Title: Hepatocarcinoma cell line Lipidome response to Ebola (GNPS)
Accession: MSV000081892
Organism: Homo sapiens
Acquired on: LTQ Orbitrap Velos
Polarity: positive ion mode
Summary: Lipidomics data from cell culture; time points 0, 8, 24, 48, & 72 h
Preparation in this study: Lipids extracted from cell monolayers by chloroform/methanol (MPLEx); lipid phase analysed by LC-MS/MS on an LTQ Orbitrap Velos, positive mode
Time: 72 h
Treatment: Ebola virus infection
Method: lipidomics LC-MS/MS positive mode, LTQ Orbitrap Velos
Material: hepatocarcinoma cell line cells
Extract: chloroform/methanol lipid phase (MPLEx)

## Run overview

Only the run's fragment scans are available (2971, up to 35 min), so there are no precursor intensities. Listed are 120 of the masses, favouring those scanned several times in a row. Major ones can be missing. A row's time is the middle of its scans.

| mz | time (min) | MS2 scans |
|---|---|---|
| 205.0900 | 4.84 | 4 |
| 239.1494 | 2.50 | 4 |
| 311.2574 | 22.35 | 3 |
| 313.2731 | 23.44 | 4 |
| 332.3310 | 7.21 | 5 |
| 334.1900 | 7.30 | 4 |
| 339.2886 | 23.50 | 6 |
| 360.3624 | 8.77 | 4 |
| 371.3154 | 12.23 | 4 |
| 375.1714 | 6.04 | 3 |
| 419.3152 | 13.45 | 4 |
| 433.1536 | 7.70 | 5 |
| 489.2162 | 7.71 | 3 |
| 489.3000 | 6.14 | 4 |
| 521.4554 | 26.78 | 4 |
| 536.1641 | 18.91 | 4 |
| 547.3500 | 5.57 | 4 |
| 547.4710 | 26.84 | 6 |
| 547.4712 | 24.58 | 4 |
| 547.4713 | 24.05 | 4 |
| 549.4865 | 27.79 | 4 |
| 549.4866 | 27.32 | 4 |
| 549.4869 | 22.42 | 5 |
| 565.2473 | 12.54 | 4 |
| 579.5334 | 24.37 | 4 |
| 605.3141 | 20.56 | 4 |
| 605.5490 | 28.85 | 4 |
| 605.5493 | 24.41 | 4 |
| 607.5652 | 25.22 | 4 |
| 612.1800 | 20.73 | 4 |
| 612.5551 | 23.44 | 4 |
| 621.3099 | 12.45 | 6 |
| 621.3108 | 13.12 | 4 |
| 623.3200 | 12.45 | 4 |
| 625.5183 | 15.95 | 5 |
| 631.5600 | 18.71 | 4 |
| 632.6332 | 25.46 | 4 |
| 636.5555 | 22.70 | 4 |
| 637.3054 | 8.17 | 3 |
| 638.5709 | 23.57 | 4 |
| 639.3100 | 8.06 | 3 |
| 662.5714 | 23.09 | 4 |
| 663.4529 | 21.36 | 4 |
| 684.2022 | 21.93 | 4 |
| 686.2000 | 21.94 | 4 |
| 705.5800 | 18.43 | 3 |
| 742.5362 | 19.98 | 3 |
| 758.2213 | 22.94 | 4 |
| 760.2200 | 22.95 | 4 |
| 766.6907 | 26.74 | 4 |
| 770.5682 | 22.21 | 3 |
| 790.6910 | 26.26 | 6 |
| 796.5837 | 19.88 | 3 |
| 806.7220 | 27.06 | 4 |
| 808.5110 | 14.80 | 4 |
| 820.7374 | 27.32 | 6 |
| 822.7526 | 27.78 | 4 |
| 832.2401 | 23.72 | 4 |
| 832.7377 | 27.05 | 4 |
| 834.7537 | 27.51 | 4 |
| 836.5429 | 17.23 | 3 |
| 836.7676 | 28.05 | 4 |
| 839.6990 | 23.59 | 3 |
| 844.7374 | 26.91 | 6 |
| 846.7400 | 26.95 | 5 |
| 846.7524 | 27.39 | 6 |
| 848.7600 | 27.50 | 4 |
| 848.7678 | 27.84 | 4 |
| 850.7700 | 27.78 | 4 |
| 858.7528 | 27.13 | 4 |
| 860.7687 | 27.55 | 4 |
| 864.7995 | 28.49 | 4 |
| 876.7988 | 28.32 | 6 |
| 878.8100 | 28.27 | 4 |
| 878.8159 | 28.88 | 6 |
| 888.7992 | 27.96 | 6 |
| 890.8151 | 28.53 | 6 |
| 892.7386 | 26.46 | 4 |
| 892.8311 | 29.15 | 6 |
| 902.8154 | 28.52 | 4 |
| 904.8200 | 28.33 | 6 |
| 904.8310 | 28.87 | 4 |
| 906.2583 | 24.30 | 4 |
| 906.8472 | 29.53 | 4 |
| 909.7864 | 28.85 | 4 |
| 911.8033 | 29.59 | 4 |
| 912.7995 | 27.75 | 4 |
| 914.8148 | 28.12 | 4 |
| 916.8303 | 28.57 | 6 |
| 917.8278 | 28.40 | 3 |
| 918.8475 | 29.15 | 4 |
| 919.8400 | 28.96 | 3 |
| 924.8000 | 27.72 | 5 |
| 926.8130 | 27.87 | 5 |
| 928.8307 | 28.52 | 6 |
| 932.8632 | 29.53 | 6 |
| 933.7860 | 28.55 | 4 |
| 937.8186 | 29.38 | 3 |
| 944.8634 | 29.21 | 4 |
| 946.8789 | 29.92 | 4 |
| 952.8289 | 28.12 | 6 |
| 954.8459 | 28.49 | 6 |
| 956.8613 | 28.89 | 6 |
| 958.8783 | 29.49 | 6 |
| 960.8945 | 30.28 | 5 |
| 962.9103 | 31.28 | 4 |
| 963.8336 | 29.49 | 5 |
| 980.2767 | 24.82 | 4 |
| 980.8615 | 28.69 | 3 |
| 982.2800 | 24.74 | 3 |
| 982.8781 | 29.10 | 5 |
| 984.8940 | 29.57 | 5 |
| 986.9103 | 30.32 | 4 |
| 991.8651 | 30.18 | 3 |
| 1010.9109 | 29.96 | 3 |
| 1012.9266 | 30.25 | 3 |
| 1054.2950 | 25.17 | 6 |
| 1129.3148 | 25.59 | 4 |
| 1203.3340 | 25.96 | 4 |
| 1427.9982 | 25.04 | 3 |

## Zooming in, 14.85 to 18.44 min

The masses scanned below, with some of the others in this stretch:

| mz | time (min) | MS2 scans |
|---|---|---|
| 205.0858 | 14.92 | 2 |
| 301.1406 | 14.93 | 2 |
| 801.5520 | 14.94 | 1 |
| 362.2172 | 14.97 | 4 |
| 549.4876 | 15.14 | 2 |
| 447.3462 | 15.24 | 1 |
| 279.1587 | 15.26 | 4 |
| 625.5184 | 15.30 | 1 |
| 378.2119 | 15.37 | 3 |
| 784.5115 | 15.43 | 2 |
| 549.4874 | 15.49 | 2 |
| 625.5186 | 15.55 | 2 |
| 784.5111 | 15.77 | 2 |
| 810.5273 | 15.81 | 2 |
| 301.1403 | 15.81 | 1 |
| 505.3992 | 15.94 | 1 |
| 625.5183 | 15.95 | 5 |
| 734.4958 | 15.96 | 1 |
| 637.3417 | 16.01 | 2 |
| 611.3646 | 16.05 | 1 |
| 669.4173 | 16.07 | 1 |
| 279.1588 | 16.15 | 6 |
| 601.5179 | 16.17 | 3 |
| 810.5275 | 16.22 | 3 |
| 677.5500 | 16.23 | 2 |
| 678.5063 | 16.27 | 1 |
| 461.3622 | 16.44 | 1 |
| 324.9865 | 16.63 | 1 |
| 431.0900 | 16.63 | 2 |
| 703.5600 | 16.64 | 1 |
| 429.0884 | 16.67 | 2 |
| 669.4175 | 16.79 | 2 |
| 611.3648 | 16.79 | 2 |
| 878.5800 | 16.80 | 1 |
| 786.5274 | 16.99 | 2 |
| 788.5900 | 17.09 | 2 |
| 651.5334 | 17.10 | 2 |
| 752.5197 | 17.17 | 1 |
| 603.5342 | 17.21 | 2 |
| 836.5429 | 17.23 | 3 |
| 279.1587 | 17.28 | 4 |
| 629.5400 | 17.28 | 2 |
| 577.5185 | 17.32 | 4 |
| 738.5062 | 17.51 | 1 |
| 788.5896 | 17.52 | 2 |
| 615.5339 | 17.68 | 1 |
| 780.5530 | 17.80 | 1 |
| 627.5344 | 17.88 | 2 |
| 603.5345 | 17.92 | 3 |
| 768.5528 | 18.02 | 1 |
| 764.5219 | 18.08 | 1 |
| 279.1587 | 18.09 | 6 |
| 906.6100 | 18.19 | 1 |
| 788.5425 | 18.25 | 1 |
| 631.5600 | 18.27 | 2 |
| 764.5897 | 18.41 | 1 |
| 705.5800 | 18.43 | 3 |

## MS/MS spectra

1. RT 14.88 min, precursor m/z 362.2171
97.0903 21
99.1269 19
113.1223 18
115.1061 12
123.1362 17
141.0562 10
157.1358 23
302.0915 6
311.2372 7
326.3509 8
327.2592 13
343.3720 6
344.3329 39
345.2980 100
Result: Ion formula C17H32NO7+; adduct and structure open. A better scan would help confirm this. Much of the strong signal is not assigned to this ion.

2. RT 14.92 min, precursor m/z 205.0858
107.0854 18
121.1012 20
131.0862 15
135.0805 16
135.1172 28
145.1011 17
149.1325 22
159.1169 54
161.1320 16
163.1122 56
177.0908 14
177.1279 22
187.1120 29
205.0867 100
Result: Neutral losses: CO to 177.0908, C2H2O3 to 131.0862. Tentative composition C12H13O3+. A better scan would help confirm this.

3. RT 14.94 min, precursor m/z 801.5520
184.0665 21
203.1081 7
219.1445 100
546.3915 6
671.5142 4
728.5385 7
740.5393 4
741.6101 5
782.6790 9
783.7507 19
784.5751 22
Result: Tentative composition C48H73N4O6+. This ion alone may not settle the call. Confidence 0.54.

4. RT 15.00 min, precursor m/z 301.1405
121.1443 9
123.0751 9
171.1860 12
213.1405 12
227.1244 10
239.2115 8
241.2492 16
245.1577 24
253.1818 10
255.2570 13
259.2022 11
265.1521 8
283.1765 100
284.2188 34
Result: Tentative composition C16H22NaO4+. Much of the strong signal is not assigned to this ion.

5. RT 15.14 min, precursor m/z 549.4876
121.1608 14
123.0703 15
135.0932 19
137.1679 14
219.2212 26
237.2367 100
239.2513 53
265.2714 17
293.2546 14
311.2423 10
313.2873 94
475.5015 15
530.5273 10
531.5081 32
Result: Ion formula C35H65O4+; adduct and structure open. A better scan would help confirm this. Much of the strong signal is not assigned to this ion.

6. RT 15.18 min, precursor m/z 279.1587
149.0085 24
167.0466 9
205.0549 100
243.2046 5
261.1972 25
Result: Tentative composition C16H23O4+. A better scan would help confirm this. Much of the strong signal is not assigned to this ion.

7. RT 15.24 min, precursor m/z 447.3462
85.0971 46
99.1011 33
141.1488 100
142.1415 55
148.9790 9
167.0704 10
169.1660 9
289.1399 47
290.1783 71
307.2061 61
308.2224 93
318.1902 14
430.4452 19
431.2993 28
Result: Tentative composition C28H47O4+. Much of the strong signal is not assigned to this ion.

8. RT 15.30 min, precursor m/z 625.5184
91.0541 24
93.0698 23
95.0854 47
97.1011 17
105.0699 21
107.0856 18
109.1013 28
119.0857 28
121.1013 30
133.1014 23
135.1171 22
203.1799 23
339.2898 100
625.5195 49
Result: Tentative composition C41H69O4+.

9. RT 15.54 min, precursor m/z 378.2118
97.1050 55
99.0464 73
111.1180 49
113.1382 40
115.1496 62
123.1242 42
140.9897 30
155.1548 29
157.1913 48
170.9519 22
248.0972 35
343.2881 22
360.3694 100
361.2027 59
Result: By mass alone: 155.1548 C9H19N2+. No formula scored well. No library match.

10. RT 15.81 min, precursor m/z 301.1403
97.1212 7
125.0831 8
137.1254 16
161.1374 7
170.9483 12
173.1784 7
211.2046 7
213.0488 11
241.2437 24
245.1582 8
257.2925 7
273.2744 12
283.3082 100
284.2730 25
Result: Ion formula C16H22NaO4+; adduct and structure open. This ion alone may not settle the call. Much of the strong signal is not assigned to this ion.

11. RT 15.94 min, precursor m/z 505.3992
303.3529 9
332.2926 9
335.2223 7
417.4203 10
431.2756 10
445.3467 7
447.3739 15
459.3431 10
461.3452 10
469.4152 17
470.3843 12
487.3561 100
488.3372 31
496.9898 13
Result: Tentative composition C30H53N2O4+. A better scan would help confirm this. Much of the strong signal is not assigned to this ion.

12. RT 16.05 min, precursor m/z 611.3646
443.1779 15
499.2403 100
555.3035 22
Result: Neutral losses: C4H8 to 555.3035. Tentative composition C40H52O3P+. Confidence 0.66.
Ranked candidates for C40H51O3P [M+H]+:
  CC(C)(C)c1ccc(OP(Oc2ccc(-c3ccccc3)cc2)Oc2ccc(C(C)(C)C)cc2C(C)(C)C)c(C(C)(C)C)c1 (in silico), p=10%
  other, p=90%

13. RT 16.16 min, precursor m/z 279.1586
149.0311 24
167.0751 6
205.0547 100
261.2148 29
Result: Ion formula C16H23O4+; adduct and structure open. A better scan would help confirm this. Much of the strong signal is not assigned to this ion.

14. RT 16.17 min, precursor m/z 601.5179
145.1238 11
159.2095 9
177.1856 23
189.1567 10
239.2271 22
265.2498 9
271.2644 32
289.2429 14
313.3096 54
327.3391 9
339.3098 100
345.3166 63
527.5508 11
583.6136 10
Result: Tentative composition C39H69O4+.

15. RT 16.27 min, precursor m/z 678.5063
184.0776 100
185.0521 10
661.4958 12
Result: Ion formula C36H73NO8P+; adduct and structure open. Much of the strong signal is not assigned to this ion.

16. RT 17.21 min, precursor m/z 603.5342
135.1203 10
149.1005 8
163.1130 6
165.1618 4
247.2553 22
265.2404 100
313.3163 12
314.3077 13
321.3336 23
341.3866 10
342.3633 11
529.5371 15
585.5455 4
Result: Tentative composition C39H71O4+. Much of the strong signal is not assigned to this ion.

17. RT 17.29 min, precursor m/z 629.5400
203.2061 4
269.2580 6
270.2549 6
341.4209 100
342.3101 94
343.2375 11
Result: Tentative composition C41H71O4+. What was isolated is the M+2 isotope of that ion.

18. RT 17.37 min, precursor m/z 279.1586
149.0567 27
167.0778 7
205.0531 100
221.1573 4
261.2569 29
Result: Tentative composition C16H23O4+. A better scan would help confirm this. Much of the strong signal is not assigned to this ion.

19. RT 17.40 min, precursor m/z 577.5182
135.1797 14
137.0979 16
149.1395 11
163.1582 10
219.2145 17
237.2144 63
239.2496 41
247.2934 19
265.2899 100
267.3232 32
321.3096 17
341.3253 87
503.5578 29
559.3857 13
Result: Tentative composition C37H69O4+.

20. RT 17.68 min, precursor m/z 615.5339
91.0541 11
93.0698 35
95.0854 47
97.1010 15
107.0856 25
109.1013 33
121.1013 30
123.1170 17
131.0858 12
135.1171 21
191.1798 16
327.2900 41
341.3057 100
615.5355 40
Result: Tentative composition C40H71O4+. Confidence 0.87.

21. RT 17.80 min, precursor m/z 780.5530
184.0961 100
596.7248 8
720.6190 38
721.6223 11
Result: Ion C44H79NO8P+, likely [M+H]+ of C44H78NO8P; structure open. Confidence 0.88. Likely class: Glycerophospholipids. A better scan would help confirm this.

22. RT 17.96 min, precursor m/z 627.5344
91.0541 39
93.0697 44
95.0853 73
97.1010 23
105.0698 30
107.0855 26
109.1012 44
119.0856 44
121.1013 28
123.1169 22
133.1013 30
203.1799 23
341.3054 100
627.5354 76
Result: Tentative composition C41H71O4+.

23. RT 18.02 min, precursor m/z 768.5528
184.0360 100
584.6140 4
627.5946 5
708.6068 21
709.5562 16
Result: Tentative composition C43H79NO8P+. A better scan would help confirm this. Confidence 0.71.

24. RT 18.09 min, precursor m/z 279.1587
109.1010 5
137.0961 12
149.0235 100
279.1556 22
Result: Ion C16H23O4+, likely [M+H]+ of C16H22O4; structure open. Confidence 0.96.

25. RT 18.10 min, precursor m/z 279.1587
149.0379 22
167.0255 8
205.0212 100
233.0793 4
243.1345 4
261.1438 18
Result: Ion formula C16H23O4+; adduct and structure open. A better scan would help confirm this. Much of the strong signal is not assigned to this ion.

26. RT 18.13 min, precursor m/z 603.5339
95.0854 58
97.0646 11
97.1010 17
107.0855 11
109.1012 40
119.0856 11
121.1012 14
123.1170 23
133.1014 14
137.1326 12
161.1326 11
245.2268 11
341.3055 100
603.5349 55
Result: Tentative composition C39H71O4+.

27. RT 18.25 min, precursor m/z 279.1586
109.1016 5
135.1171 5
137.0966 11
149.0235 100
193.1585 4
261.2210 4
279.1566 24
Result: Ion C16H23O4+, likely [M+H]+ of C16H22O4; structure open. Confidence 0.95.

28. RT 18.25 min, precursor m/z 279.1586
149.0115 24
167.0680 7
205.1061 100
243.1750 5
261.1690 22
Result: Ion formula C16H23O4+; adduct and structure open. A better scan would help confirm this. Much of the strong signal is not assigned to this ion.

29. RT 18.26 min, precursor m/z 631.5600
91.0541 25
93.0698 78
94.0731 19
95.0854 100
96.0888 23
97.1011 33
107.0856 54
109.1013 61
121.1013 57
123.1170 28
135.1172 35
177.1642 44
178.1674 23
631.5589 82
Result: By mass alone: 121.1013 C9H13+, 109.1013 C8H13+, 107.0856 C8H11+, 95.0854 C7H11+, 93.0698 C7H9+. Candidate ion formulas, none certain: C36H75N2O6+ 0.10. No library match.

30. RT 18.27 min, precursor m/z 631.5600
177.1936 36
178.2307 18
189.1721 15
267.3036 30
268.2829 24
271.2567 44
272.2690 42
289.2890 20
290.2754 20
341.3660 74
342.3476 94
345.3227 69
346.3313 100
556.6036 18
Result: No formula scored well. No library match.

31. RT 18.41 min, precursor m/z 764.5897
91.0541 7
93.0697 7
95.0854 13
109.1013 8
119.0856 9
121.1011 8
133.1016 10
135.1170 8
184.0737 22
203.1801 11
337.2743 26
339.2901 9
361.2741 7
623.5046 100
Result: By mass alone: 135.1170 C10H15+, 133.1016 C10H13+, 119.0856 C9H11+, 109.1013 C8H13+, 95.0854 C7H11+. No formula scored well. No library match.

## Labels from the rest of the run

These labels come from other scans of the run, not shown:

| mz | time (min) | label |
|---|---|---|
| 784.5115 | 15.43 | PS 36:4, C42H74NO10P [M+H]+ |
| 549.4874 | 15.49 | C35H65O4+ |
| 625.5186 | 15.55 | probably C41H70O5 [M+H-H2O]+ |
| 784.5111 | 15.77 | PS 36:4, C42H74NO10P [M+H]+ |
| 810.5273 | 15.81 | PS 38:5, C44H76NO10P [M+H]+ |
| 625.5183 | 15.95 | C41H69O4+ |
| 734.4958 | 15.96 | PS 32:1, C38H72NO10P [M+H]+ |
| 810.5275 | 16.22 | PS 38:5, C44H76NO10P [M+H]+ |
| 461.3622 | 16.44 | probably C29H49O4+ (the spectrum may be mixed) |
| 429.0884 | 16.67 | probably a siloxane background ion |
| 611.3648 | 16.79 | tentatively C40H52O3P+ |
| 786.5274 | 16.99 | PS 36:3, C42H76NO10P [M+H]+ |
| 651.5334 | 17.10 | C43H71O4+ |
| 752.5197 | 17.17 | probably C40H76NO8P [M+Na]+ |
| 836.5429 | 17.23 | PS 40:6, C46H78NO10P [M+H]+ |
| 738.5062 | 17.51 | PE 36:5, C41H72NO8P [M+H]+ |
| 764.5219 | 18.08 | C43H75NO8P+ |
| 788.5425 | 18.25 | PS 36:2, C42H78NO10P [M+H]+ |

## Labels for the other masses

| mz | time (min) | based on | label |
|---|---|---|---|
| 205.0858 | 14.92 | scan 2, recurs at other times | tentatively C12H13O3+ (perhaps background, or a peak's tail) |
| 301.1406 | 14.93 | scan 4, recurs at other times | tentatively C16H22NaO4+ (the spectrum may be mixed) (perhaps background, or a peak's tail) |
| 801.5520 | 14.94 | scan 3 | tentatively C48H73N4O6+ |
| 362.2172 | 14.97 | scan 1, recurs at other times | probably C17H32NO7+ (the spectrum may be mixed) (perhaps background, or a peak's tail) |
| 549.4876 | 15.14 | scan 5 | probably C35H65O4+ (the spectrum may be mixed) |
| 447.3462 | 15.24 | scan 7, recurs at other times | tentatively C28H47O4+ (the spectrum may be mixed) (perhaps background, or a peak's tail) |
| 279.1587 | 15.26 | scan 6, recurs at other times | tentatively C16H23O4+ (the spectrum may be mixed) (perhaps background, or a peak's tail) |
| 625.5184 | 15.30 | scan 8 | tentatively C41H69O4+ |
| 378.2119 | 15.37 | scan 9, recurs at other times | unknown (perhaps background, or a peak's tail) |
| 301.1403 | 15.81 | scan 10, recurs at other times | probably C16H22NaO4+ (the spectrum may be mixed) (perhaps background, or a peak's tail) |
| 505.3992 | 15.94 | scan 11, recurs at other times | tentatively C30H53N2O4+ (the spectrum may be mixed) (perhaps background, or a peak's tail) |
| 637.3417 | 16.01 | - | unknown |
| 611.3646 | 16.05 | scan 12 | tentatively C40H52O3P+ |
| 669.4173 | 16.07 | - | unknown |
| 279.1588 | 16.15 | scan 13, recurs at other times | probably C16H23O4+ (the spectrum may be mixed) (perhaps background, or a peak's tail) |
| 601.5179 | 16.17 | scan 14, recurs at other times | tentatively C39H69O4+ (perhaps background, or a peak's tail) |
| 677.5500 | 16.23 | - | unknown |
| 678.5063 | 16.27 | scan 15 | probably C36H73NO8P+ (the spectrum may be mixed) |
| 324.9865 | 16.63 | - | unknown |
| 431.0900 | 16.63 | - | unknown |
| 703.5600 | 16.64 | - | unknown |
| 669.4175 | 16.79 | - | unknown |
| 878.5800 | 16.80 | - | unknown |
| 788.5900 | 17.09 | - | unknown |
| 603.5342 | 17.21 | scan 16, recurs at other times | tentatively C39H71O4+ (the spectrum may be mixed) (perhaps background, or a peak's tail) |
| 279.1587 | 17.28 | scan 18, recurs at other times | tentatively C16H23O4+ (the spectrum may be mixed) (perhaps background, or a peak's tail) |
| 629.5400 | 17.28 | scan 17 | perhaps an isotope peak of C41H71O4+ |
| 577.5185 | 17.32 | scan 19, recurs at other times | tentatively C37H69O4+ (perhaps background, or a peak's tail) |
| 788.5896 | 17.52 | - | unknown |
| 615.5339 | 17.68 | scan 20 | tentatively C40H71O4+ |
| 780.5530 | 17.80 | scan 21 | probably C44H78NO8P [M+H]+ |
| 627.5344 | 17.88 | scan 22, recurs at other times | tentatively C41H71O4+ (perhaps background, or a peak's tail) |
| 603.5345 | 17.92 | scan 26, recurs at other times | tentatively C39H71O4+ (perhaps background, or a peak's tail) |
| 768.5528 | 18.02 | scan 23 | tentatively C43H79NO8P+ |
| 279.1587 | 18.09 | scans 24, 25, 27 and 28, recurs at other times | probably C16H22O4 [M+H]+ (perhaps background, or a peak's tail) |
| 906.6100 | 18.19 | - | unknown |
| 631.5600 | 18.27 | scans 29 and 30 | unknown |
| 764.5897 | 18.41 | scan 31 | unknown |
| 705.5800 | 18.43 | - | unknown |